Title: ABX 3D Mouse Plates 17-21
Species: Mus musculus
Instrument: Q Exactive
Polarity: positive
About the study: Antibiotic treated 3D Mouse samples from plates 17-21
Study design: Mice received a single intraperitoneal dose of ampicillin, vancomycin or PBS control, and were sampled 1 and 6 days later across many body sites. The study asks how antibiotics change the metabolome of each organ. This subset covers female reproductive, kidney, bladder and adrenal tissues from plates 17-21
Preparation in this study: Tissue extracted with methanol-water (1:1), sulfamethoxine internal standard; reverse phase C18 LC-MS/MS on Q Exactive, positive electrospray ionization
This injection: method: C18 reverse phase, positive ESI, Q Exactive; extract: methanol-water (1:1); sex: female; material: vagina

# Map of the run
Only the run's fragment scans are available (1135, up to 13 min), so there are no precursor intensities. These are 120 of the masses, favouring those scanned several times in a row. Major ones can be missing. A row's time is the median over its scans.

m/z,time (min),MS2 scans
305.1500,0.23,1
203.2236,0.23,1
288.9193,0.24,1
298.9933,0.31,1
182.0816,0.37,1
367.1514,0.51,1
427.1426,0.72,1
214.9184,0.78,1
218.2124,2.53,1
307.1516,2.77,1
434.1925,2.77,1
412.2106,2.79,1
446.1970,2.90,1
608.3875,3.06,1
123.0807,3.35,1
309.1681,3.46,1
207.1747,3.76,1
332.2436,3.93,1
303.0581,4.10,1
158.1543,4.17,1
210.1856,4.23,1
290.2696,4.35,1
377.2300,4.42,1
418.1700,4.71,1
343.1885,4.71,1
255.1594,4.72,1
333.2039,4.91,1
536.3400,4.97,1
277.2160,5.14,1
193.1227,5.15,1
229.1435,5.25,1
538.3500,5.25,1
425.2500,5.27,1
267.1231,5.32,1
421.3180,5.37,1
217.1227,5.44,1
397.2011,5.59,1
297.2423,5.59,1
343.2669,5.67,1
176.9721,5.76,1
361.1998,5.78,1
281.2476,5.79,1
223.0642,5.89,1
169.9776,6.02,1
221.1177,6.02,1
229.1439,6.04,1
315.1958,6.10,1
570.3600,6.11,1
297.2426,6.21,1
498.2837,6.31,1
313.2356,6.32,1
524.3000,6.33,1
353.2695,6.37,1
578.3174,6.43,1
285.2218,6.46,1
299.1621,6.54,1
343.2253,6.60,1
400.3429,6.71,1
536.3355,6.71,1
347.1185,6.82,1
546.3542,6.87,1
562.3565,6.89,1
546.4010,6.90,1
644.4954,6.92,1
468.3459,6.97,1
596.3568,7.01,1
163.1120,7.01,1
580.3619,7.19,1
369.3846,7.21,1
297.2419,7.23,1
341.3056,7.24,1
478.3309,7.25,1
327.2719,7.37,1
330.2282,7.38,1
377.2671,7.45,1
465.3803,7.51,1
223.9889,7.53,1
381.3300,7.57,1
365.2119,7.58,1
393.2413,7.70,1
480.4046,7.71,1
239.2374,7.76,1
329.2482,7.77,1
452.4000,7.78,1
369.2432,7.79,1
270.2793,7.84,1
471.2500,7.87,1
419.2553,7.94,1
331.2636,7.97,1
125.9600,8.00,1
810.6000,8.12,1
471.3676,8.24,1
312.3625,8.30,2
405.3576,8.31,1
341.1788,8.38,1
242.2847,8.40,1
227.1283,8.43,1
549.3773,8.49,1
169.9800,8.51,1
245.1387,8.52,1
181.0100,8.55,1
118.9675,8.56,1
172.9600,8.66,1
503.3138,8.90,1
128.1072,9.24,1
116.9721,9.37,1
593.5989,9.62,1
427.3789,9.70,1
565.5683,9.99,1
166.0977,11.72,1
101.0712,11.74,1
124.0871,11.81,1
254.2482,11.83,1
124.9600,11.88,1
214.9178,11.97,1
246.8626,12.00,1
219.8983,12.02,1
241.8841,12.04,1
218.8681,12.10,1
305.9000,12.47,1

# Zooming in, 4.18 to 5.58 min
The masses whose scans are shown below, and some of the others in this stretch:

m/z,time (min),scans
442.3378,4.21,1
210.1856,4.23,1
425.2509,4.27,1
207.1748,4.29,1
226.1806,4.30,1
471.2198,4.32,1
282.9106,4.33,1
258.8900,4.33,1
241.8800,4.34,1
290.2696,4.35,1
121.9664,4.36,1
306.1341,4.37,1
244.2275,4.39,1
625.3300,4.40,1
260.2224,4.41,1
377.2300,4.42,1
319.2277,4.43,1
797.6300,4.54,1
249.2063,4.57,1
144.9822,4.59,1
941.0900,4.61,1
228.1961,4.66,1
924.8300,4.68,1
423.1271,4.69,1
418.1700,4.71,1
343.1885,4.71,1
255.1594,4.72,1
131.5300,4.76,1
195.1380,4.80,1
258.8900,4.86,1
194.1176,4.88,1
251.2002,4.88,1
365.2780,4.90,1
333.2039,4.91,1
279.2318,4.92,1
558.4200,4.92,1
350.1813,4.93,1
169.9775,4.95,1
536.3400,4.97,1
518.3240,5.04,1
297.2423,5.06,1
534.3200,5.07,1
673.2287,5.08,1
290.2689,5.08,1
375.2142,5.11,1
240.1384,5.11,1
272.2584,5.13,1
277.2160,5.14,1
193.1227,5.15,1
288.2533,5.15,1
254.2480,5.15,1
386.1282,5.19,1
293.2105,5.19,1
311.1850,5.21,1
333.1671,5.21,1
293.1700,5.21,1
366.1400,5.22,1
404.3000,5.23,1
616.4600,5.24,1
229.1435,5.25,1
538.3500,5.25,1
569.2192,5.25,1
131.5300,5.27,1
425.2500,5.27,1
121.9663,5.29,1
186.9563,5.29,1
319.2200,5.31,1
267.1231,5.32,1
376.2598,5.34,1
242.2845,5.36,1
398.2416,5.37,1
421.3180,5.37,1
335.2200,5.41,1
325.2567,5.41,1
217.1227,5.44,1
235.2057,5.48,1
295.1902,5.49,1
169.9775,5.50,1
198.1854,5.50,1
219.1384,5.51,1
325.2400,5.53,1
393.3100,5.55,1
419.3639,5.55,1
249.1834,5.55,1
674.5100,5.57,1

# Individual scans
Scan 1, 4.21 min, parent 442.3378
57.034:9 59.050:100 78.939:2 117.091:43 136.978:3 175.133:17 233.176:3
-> [M+NH4]+ of C21H44O8, probably PPG (7), CC(O)COC(C)COC(C)COC(C)COC(C)COC(C)COC(C)CO. (p = 0.86). Class: Organooxygen compounds.
Peak assignments:
  m/z 175.133 C9H19O3+
  m/z 117.091 C6H13O2+
  m/z 59.050 C3H7O+
  m/z 57.034 C3H5O+
Ranked candidates for C21H44O8 [M+NH4]+:
  PPG (7), CC(O)COC(C)COC(C)COC(C)COC(C)COC(C)COC(C)CO, p=86%
  CC(O)COCC(C)OCC(C)OCC(C)OCC(C)OCC(C)OCC(C)O, p=3%
  not listed, p=11%

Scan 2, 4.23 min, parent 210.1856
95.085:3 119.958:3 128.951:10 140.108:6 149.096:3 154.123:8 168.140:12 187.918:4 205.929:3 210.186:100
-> Ion formula probably C13H24NO+. (p = 0.82).
Peak assignments:
  m/z 210.186 C13H24NO+ (precursor)
  m/z 168.140 C10H18NO+ loss of C3H6
  m/z 154.123 C9H16NO+ loss of C4H8
  m/z 140.108 C8H14NO+ loss of C5H10
  m/z 95.085 C7H11+
Ranked candidates for C13H23NO [M+H]+:
  SW-B, CCCCC(C)C=C(C)C=C(C)C(N)=O, p=10%
  N-propyldeca-2,4-dienamide, CCCCCC=CC=CC(=O)NCCC, p=5%
  2-dec-9-enyl-4,5-dihydro-1,3-oxazole, C=CCCCCCCCCC1=NCCO1, p=4%
  not listed, p=81%

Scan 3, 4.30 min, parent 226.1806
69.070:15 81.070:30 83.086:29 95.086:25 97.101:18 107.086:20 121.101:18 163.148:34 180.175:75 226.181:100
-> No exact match. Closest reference: FA 13:1;O2 ([M+H-H2O]+ 227.1642), shifted by -0.9840 (+HN -O). 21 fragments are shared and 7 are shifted. Ion formula C13H24NO2+. Probably O replaced by NH (such as acid to amide); the site is not known. The formula is firmer than the structure.
Peak assignments:
  m/z 226.181 C13H24NO2+ (precursor)
  m/z 180.175 C12H22N+ loss of CH2O2
  m/z 163.148 C12H19+ loss of CH5NO2
  m/z 121.101 C9H13+
  m/z 107.086 C8H11+
  m/z 97.101 C7H13+
  m/z 95.086 C7H11+
  m/z 83.086 C6H11+
  m/z 81.070 C6H9+
  m/z 69.070 C5H9+

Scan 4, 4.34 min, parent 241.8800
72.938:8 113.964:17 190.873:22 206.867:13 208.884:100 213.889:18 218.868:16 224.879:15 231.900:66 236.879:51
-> Likely inorganic or metal-containing ion. (p = 0.80)

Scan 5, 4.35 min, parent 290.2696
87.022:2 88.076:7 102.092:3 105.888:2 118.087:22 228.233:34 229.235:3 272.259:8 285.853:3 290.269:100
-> The ion is C16H36NO3+. (p = 0.99).
Peak assignments:
  m/z 290.269 C16H36NO3+ (precursor)
  m/z 272.259 C16H34NO2+ loss of H2O
  m/z 228.233 C14H30NO+ loss of C2H6O2
  m/z 118.087 C5H12NO2+
  m/z 102.092 C5H12NO+
  m/z 88.076 C4H10NO+

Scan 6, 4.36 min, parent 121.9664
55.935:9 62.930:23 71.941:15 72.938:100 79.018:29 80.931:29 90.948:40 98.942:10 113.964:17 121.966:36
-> Likely inorganic or metal-containing ion. (p = 0.80)

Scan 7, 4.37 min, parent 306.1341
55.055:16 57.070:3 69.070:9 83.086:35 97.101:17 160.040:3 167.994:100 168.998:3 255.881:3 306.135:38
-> Ion formula probably C17H24NS2+. (p = 0.51).
Peak assignments:
  m/z 306.135 C17H24NS2+ (precursor)
  m/z 167.994 C7H6NS2+
  m/z 97.101 C7H13+
  m/z 83.086 C6H11+
  m/z 69.070 C5H9+
  m/z 55.055 C4H7+

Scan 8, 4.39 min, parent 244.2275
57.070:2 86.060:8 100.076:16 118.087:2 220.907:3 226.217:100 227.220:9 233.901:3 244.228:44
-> Ion C14H30NO2+, likely [M+H]+ of C14H29NO2; structure open. (p = 0.95).
Peak assignments:
  m/z 244.228 C14H30NO2+ (precursor)
  m/z 226.217 C14H28NO+ loss of H2O
  m/z 100.076 C5H10NO+
  m/z 86.060 C4H8NO+

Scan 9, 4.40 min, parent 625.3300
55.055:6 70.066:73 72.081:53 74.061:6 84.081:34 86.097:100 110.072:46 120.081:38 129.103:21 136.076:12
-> By mass alone: 136.076 C8H10NO+, 129.103 C6H13N2O+, 120.081 C8H10N+, 110.072 C5H8N3+, 86.097 C5H12N+, 84.081 C5H10N+, 74.061 C3H8NO+, 72.081 C4H10N+, 70.066 C4H8N+, 55.055 C4H7+. Possible markers: 120.081 (phenylalanine immonium), 110.072 (histidine immonium), 84.081 (lysine or pipecolate immonium). No formula scored well. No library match.

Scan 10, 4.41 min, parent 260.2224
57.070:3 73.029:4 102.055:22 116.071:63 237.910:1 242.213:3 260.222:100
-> Ion C14H30NO3+, likely [M+H]+ of C14H29NO3; structure open. (p = 0.89).
Peak assignments:
  m/z 260.222 C14H30NO3+ (precursor)
  m/z 242.213 C14H28NO2+ loss of H2O
  m/z 116.071 C5H10NO2+
  m/z 102.055 C4H8NO2+
  m/z 73.029 C3H5O2+
  m/z 57.070 C4H9+

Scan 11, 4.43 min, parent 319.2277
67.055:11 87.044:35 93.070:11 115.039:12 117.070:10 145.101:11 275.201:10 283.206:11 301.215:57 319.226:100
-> The ion is C20H31O3+. (p = 0.99).
Peak assignments:
  m/z 319.226 C20H31O3+ (precursor)
  m/z 283.206 C20H27O+ loss of 2 H2O
  m/z 275.201 C18H27O2+ loss of C2H4O
  m/z 145.101 C11H13+
  m/z 117.070 C9H9+
  m/z 115.039 C5H7O3+
  m/z 93.070 C7H9+
  m/z 87.044 C4H7O2+
  m/z 67.055 C5H7+
Ranked candidates for C20H32O4 [M+H-H2O]+:
  PGB1, CCCCCC(O)C=CC1=C(CCCCCCC(=O)O)C(=O)CC1, p=27%
  not listed, p=73%

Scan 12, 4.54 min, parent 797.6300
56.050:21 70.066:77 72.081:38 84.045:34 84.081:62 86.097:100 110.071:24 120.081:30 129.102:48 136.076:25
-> By mass alone: 136.076 C8H10NO+, 129.102 C6H13N2O+, 120.081 C8H10N+, 110.071 C5H8N3+, 86.097 C5H12N+, 84.081 C5H10N+, 84.045 C4H6NO+, 72.081 C4H10N+, 70.066 C4H8N+, 56.050 C3H6N+. Possible markers: 136.076 (tyrosine immonium), 120.081 (phenylalanine immonium), 110.071 (histidine immonium). No formula scored well. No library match.

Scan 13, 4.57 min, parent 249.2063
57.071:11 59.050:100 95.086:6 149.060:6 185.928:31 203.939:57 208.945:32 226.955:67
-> Ion formula probably C13H29O4+.

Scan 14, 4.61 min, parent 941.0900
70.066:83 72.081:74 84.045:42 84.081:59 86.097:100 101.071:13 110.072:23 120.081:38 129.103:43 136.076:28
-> By mass alone: 136.076 C8H10NO+, 129.103 C6H13N2O+, 120.081 C8H10N+, 101.071 C4H9N2O+, 86.097 C5H12N+, 84.081 C5H10N+, 84.045 C4H6NO+, 72.081 C4H10N+, 70.066 C4H8N+. Possible markers: 136.076 (tyrosine immonium), 120.081 (phenylalanine immonium), 86.097 (leucine or isoleucine immonium). No formula scored well. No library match.

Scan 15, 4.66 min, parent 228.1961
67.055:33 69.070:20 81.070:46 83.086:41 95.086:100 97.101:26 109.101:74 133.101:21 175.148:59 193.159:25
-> The ion is C13H26NO2+. (p = 1.00).
Peak assignments:
  m/z 193.159 C13H21O+ loss of H2O + NH3
  m/z 175.148 C13H19+ loss of 2 H2O + NH3
  m/z 133.101 C10H13+
  m/z 109.101 C8H13+
  m/z 97.101 C7H13+
  m/z 95.086 C7H11+
  m/z 83.086 C6H11+
  m/z 81.070 C6H9+
  m/z 69.070 C5H9+
  m/z 67.055 C5H7+

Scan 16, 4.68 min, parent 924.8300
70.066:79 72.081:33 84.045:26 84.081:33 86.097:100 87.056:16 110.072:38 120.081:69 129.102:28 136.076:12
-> By mass alone: 136.076 C8H10NO+, 129.102 C6H13N2O+, 120.081 C8H10N+, 110.072 C5H8N3+, 87.056 C3H7N2O+, 86.097 C5H12N+, 84.081 C5H10N+, 84.045 C4H6NO+, 72.081 C4H10N+, 70.066 C4H8N+. Possible markers: 120.081 (phenylalanine immonium), 110.072 (histidine immonium), 86.097 (leucine or isoleucine immonium). No formula scored well. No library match.

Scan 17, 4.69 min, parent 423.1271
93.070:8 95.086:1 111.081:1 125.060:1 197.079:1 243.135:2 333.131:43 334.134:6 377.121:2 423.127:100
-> Ion C18H24NaO10+, likely [M+Na]+ of C18H24O10; structure open. (p = 0.96).
Peak assignments:
  m/z 423.127 C18H24NaO10+ (precursor)
  m/z 333.131 C16H22NaO6+ loss of C2H2O4
  m/z 93.070 C7H9+

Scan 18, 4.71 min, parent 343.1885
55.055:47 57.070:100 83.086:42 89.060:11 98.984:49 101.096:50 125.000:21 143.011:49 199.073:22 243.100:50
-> Ion C14H32O7P+, likely [M+H]+ of C14H31O7P; structure open. (p = 0.96).
Peak assignments:
  m/z 243.100 C8H20O6P+
  m/z 199.073 C6H16O5P+
  m/z 143.011 C2H8O5P+
  m/z 125.000 C2H6O4P+
  m/z 101.096 C6H13O+
  m/z 98.984 H4O4P+
  m/z 89.060 C4H9O2+
  m/z 83.086 C6H11+
  m/z 57.070 C4H9+
  m/z 55.055 C4H7+

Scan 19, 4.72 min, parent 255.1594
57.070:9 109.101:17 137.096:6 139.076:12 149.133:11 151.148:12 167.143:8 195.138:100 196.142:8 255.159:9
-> The ion is C14H23O4+. (p = 0.99).
Peak assignments:
  m/z 255.159 C14H23O4+ (precursor)
  m/z 195.138 C12H19O2+ loss of C2H4O2
  m/z 167.143 C11H19O+ loss of C3H4O3
  m/z 151.148 C11H19+
  m/z 149.133 C11H17+
  m/z 139.076 C8H11O2+
  m/z 137.096 C9H13O+
  m/z 109.101 C8H13+
  m/z 57.070 C4H9+

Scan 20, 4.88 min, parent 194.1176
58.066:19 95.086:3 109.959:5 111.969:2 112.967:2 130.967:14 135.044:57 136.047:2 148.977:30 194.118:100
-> The ion is C11H16NO2+. (p = 1.00).
Peak assignments:
  m/z 194.118 C11H16NO2+ (precursor)
  m/z 135.044 C8H7O2+ loss of C3H9N
  m/z 95.086 C7H11+ loss of C4H5NO2
  m/z 58.066 C3H8N+
Ranked candidates for C11H16NO2 [M]+:
  (4-carboxyphenyl)methyl-trimethylazanium, C[N+](C)(C)Cc1ccc(C(=O)O)cc1, p=21%
  not listed, p=79%

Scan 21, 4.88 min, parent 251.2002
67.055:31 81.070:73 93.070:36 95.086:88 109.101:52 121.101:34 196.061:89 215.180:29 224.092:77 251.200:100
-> The ion is C16H27O2+. (p = 0.99).
Peak assignments:
  m/z 251.200 C16H27O2+ (precursor)
  m/z 215.180 C16H23+ loss of 2 H2O
  m/z 121.101 C9H13+
  m/z 109.101 C8H13+
  m/z 95.086 C7H11+
  m/z 93.070 C7H9+
  m/z 81.070 C6H9+
  m/z 67.055 C5H7+

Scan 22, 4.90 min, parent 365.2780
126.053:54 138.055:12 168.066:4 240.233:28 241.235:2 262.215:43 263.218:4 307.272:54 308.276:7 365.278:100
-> [M+Na]+ of C19H38N2O3: Lauramidopropyl betaine, CCCCCCCCCCCC(=O)NCCC[N+](C)(C)CC(=O)[O-], or an isomer much like it. (p = 0.93).
Peak assignments:
  m/z 365.278 C19H38N2NaO3+ (precursor)
  m/z 307.272 C17H36N2NaO+ loss of C2H2O2
  m/z 262.215 C15H29NNaO+
  m/z 240.233 C15H30NO+
  m/z 138.055 C7H8NO2+
  m/z 126.053 C4H9NNaO2+

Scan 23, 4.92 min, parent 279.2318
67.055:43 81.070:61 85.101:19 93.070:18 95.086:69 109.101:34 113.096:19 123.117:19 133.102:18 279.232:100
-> The ion is C18H31O2+. (p = 1.00).
Peak assignments:
  m/z 279.232 C18H31O2+ (precursor)
  m/z 133.102 C10H13+
  m/z 123.117 C9H15+
  m/z 113.096 C7H13O+
  m/z 109.101 C8H13+
  m/z 95.086 C7H11+
  m/z 93.070 C7H9+
  m/z 85.101 C6H13+
  m/z 81.070 C6H9+
  m/z 67.055 C5H7+

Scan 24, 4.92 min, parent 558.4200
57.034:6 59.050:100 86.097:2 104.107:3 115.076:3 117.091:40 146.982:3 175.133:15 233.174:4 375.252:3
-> [M+NH4]+ of C27H56O10: PPG (9), CC(O)COC(C)COC(C)COC(C)COC(C)COC(C)COC(C)COC(C)COC(C)CO. (p = 0.97).
Peak assignments:
  m/z 175.133 C9H19O3+
  m/z 117.091 C6H13O2+
  m/z 59.050 C3H7O+
  m/z 57.034 C3H5O+
Ranked candidates for C27H56O10 [M+NH4]+:
  PPG (9), CC(O)COC(C)COC(C)COC(C)COC(C)COC(C)COC(C)COC(C)COC(C)CO, p=97%
  not listed, p=3%

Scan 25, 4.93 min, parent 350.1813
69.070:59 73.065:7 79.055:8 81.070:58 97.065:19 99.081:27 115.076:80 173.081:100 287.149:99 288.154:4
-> Ion C15H28NO8+, likely [M+NH4]+ of C15H24O8; structure open. (p = 0.93).
Peak assignments:
  m/z 287.149 C14H23O6+ loss of CH5NO2
  m/z 173.081 C8H13O4+
  m/z 115.076 C6H11O2+
  m/z 99.081 C6H11O+
  m/z 97.065 C6H9O+
  m/z 81.070 C6H9+
  m/z 79.055 C6H7+
  m/z 73.065 C4H9O+
  m/z 69.070 C5H9+

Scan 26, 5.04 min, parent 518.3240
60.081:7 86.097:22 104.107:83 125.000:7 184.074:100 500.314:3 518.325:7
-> Lipid: LPC 18:3 (C26H48NO7P, [M+H]+). The chain is known only by its carbons and double bonds.
Peak assignments:
  m/z 518.325 C26H49NO7P+ (precursor)
  m/z 184.074 C5H15NO4P+
  m/z 125.000 C2H6O4P+
  m/z 104.107 C5H14NO+
  m/z 86.097 C5H12N+
  m/z 60.081 C3H10N+

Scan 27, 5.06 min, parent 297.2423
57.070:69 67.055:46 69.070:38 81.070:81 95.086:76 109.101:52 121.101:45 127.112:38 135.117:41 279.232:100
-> The ion is C18H33O3+. (p = 1.00).
Peak assignments:
  m/z 279.232 C18H31O2+ loss of H2O
  m/z 135.117 C10H15+
  m/z 127.112 C8H15O+
  m/z 121.101 C9H13+
  m/z 109.101 C8H13+
  m/z 95.086 C7H11+
  m/z 81.070 C6H9+
  m/z 69.070 C5H9+
  m/z 67.055 C5H7+
  m/z 57.070 C4H9+

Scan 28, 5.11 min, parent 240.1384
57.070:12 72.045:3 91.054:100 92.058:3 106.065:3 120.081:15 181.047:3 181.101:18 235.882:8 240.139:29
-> Tentatively N,N-dibenzylacetamide, CC(=O)N(Cc1ccccc1)Cc1ccccc1 (C16H17NO, [M+H]+). (p = 0.56).
Peak assignments:
  m/z 240.139 C16H18NO+ (precursor)
  m/z 181.101 C14H13+ loss of C2H5NO
  m/z 120.081 C8H10N+
  m/z 91.054 C7H7+
  m/z 57.070 C4H9+
Ranked candidates for C16H17NO [M+H]+:
  N,N-dibenzylacetamide, CC(=O)N(Cc1ccccc1)Cc1ccccc1, p=56%
  not listed, p=44%

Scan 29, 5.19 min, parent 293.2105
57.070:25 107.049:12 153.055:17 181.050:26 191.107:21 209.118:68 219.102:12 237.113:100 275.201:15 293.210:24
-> The ion is C18H29O3+. (p = 1.00).
Peak assignments:
  m/z 293.210 C18H29O3+ (precursor)
  m/z 275.201 C18H27O2+ loss of H2O
  m/z 209.118 C12H17O3+ loss of C6H12
  m/z 191.107 C12H15O2+
  m/z 153.055 C8H9O3+
  m/z 107.049 C7H7O+
  m/z 57.070 C4H9+

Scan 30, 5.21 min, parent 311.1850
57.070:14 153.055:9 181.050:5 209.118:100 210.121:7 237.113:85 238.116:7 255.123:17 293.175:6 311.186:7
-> Ion C17H27O5+, likely [M+H]+ of C17H26O5; structure open. (p = 0.83).
Peak assignments:
  m/z 311.186 C17H27O5+ (precursor)
  m/z 293.175 C17H25O4+ loss of H2O
  m/z 255.123 C13H19O5+ loss of C4H8
  m/z 237.113 C13H17O4+ loss of C4H10O
  m/z 209.118 C12H17O3+
  m/z 181.050 C9H9O4+
  m/z 153.055 C8H9O3+
  m/z 57.070 C4H9+

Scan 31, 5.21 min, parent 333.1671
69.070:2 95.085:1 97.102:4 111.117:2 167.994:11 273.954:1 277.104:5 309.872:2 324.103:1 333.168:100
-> Elutes with scan 30, and together they fit one molecule, C17H26O5, as [M+H]+ there and [M+Na]+ here. Without that clue: Mass differences fit C4H8 to 277.104. Ranked ion formulas (unconfirmed): C15H29N2O2S2+, score 0.72. Top candidate: [M+H]+ of C15H28N2O2S2. If C15H29N2O2S2+: fragment formulas: 277.104 C11H21N2O2S2+, 167.994 C7H6NS2+, 111.117 C8H15+, 97.102 C7H13+, 95.085 C7H11+, 69.070 C5H9+. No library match.

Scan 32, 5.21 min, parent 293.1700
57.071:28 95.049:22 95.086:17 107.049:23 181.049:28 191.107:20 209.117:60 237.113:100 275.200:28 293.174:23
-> By mass alone: 107.049 C7H7O+, 95.086 C7H11+, 95.049 C6H7O+, 57.071 C4H9+. No formula scored well. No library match.

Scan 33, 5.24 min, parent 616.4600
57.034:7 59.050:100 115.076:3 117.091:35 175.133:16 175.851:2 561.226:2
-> [M+NH4]+ of C30H62O11, probably PPG (10), CC(O)COC(C)COC(C)COC(C)COC(C)COC(C)COC(C)COC(C)COC(C)COC(C)CO. (p = 0.81).
Peak assignments:
  m/z 175.133 C9H19O3+
  m/z 117.091 C6H13O2+
  m/z 59.050 C3H7O+
  m/z 57.034 C3H5O+
Ranked candidates for C30H62O11 [M+NH4]+:
  PPG (10), CC(O)COC(C)COC(C)COC(C)COC(C)COC(C)COC(C)COC(C)COC(C)COC(C)CO, p=81%
  CC(O)COC(C)COC(C)COC(C)COC(C)COCC(C)OCC(C)OCC(C)OCC(C)OCC(C)O, p=6%
  not listed, p=13%

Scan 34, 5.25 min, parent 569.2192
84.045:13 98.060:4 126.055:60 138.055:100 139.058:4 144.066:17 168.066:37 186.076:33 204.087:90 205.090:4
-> [M+H-H2O]+ of C22H38N2O16; a weak lead is alpha-GlcpNAc-(1->4)-Galp-(1->3)-GalpNAc, CC(=O)NC1C(OC2C(CO)OC(OC3C(O)C(CO)OC(O)C3NC(C)=O)C(O)C2O)OC(CO)C(O)C1O or something close to it. (p = 0.50). Class: Organooxygen compounds.
Peak assignments:
  m/z 204.087 C8H14NO5+
  m/z 186.076 C8H12NO4+
  m/z 168.066 C8H10NO3+
  m/z 144.066 C6H10NO3+
  m/z 138.055 C7H8NO2+
  m/z 126.055 C6H8NO2+
  m/z 84.045 C4H6NO+

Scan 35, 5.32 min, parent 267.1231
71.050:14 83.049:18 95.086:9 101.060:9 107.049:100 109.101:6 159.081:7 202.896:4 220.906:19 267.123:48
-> The ion is C14H19O5+. (p = 0.93).
Peak assignments:
  m/z 267.123 C14H19O5+ (precursor)
  m/z 159.081 C11H11O+
  m/z 109.101 C8H13+
  m/z 107.049 C7H7O+
  m/z 101.060 C5H9O2+
  m/z 95.086 C7H11+
  m/z 83.049 C5H7O+
  m/z 71.050 C4H7O+

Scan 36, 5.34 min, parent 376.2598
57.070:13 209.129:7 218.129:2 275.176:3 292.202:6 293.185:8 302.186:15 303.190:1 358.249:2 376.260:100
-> The ion is C21H34N3O3+. (p = 0.97).
Peak assignments:
  m/z 376.260 C21H34N3O3+ (precursor)
  m/z 358.249 C21H32N3O2+ loss of H2O
  m/z 302.186 C17H24N3O2+ loss of C4H10O
  m/z 292.202 C16H26N3O2+ loss of C5H8O
  m/z 275.176 C16H23N2O2+
  m/z 218.129 C12H16N3O+
  m/z 209.129 C11H17N2O2+
  m/z 57.070 C4H9+

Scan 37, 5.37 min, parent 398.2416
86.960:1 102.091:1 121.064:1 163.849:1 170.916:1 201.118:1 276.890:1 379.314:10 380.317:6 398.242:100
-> The ion is C21H33N3NaO3+. This ion alone may not settle the call.

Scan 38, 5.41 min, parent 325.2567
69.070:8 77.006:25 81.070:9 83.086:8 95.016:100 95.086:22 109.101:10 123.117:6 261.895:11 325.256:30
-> By mass alone: 123.117 C9H15+, 109.101 C8H13+, 95.086 C7H11+, 83.086 C6H11+, 81.070 C6H9+, 69.070 C5H9+. No formula scored well. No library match.

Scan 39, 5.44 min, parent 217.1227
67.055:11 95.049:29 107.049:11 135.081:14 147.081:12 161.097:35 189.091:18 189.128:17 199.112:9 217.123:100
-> The ion is C14H17O2+. (p = 0.99).
Peak assignments:
  m/z 217.123 C14H17O2+ (precursor)
  m/z 199.112 C14H15O+ loss of H2O
  m/z 189.128 C13H17O+ loss of CO
  m/z 189.091 C12H13O2+ loss of C2H4
  m/z 161.097 C11H13O+ loss of C3H4O
  m/z 147.081 C10H11O+ loss of C4H6O
  m/z 135.081 C9H11O+ loss of C5H6O
  m/z 107.049 C7H7O+
  m/z 95.049 C6H7O+
  m/z 67.055 C5H7+

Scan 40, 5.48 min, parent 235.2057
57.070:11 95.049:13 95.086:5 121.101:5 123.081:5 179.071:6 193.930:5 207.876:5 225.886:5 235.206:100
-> The ion is C16H27O+. (p = 0.94).
Peak assignments:
  m/z 235.206 C16H27O+ (precursor)
  m/z 123.081 C8H11O+
  m/z 121.101 C9H13+
  m/z 95.086 C7H11+
  m/z 95.049 C6H7O+
  m/z 57.070 C4H9+

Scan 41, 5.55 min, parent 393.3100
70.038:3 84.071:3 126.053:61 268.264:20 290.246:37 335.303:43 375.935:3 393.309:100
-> [M+Na]+ of C21H42N2O3; probably Myristamidopropyl betaine, CCCCCCCCCCCCCC(=O)NCCC[N+](C)(C)CC(=O)[O-] or a near isomer. (p = 0.74).
Peak assignments:
  m/z 393.309 C21H42N2NaO3+ (precursor)
  m/z 335.303 C19H40N2NaO+ loss of C2H2O2
  m/z 290.246 C17H33NNaO+
  m/z 268.264 C17H34NO+
  m/z 126.053 C4H9NNaO2+

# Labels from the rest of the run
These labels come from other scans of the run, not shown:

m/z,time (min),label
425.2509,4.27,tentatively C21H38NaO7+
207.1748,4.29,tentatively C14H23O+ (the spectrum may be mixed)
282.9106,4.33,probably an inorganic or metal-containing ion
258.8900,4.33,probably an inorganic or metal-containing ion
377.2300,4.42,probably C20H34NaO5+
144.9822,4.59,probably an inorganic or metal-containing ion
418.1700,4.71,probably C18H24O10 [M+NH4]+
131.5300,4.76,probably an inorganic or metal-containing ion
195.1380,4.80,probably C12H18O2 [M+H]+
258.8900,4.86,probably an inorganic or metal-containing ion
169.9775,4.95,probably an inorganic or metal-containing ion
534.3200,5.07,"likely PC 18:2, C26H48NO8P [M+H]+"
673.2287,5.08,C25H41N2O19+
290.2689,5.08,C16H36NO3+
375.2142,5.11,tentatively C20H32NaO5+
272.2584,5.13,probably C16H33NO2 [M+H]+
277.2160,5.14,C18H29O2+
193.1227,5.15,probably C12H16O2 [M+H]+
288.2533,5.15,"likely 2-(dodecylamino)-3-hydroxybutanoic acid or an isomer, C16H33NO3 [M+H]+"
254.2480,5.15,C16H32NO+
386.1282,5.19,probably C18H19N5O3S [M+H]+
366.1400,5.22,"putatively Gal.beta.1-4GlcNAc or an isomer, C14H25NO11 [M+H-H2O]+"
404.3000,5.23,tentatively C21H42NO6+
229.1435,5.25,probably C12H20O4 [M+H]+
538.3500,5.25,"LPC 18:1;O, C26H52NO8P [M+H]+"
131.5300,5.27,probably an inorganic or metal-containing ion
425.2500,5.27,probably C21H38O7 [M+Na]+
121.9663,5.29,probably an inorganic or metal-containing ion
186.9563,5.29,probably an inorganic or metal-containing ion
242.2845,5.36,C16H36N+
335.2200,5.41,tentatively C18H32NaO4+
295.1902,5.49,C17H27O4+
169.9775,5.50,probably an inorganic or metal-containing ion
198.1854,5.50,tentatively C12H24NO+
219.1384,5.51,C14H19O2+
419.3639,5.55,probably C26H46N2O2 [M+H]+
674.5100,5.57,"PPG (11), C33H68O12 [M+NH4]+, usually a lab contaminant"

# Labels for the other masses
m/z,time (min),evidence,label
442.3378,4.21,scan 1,"likely PPG (7), C21H44O8 [M+NH4]+, usually a lab contaminant"
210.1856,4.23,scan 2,tentatively C13H24NO+
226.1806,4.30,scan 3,C13H24NO2+
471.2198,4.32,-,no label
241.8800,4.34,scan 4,probably an inorganic or metal-containing ion
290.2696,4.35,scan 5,C16H36NO3+
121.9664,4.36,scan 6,probably an inorganic or metal-containing ion
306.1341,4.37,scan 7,tentatively C17H24NS2+
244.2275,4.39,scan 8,probably C14H29NO2 [M+H]+
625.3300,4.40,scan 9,no label
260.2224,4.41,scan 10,probably C14H29NO3 [M+H]+
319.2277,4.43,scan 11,C20H31O3+
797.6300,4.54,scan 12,no label
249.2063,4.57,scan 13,tentatively C13H29O4+
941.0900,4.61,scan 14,no label
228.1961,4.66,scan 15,C13H26NO2+
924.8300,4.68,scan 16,no label
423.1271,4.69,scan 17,probably C18H24O10 [M+Na]+
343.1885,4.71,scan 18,probably C14H31O7P [M+H]+
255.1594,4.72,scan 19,C14H23O4+
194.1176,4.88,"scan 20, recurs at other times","C11H16NO2+ (perhaps background, or a peak's tail)"
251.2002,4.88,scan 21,C16H27O2+
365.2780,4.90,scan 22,"Lauramidopropyl betaine or an isomer, C19H38N2O3 [M+Na]+, usually a lab contaminant"
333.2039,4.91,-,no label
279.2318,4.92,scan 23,C18H31O2+
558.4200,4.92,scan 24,"PPG (9), C27H56O10 [M+NH4]+, usually a lab contaminant"
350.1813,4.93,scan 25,probably C15H24O8 [M+NH4]+
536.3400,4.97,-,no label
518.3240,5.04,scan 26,"LPC 18:3, C26H48NO7P [M+H]+"
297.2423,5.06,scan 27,C18H33O3+
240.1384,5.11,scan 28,"tentatively N,N-dibenzylacetamide, C16H17NO [M+H]+"
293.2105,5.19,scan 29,C18H29O3+
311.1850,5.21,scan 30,probably C17H26O5 [M+H]+
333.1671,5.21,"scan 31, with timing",probably [M+Na]+ of the molecule that gives 311.1850 (C17H26O5)
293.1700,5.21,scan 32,no label
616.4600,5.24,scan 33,"likely PPG (10), C30H62O11 [M+NH4]+, usually a lab contaminant"
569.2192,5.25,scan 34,"tentatively alpha-GlcpNAc-(1->4)-Galp-(1->3)-GalpNAc or an isomer, C22H38N2O16 [M+H-H2O]+"
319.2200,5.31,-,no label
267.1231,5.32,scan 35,C14H19O5+
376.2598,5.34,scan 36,C21H34N3O3+
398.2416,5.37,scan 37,probably C21H33N3NaO3+
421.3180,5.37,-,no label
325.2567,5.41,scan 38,no label
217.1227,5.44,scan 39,C14H17O2+
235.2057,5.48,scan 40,C16H27O+
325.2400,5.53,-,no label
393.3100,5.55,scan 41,"likely Myristamidopropyl betaine or an isomer, C21H42N2O3 [M+Na]+, usually a lab contaminant"
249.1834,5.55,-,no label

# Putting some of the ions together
- At 5.21 min, 2 masses probably come from one molecule, C17H26O5: 311.1850 [M+H]+ and 333.1671 [M+Na]+.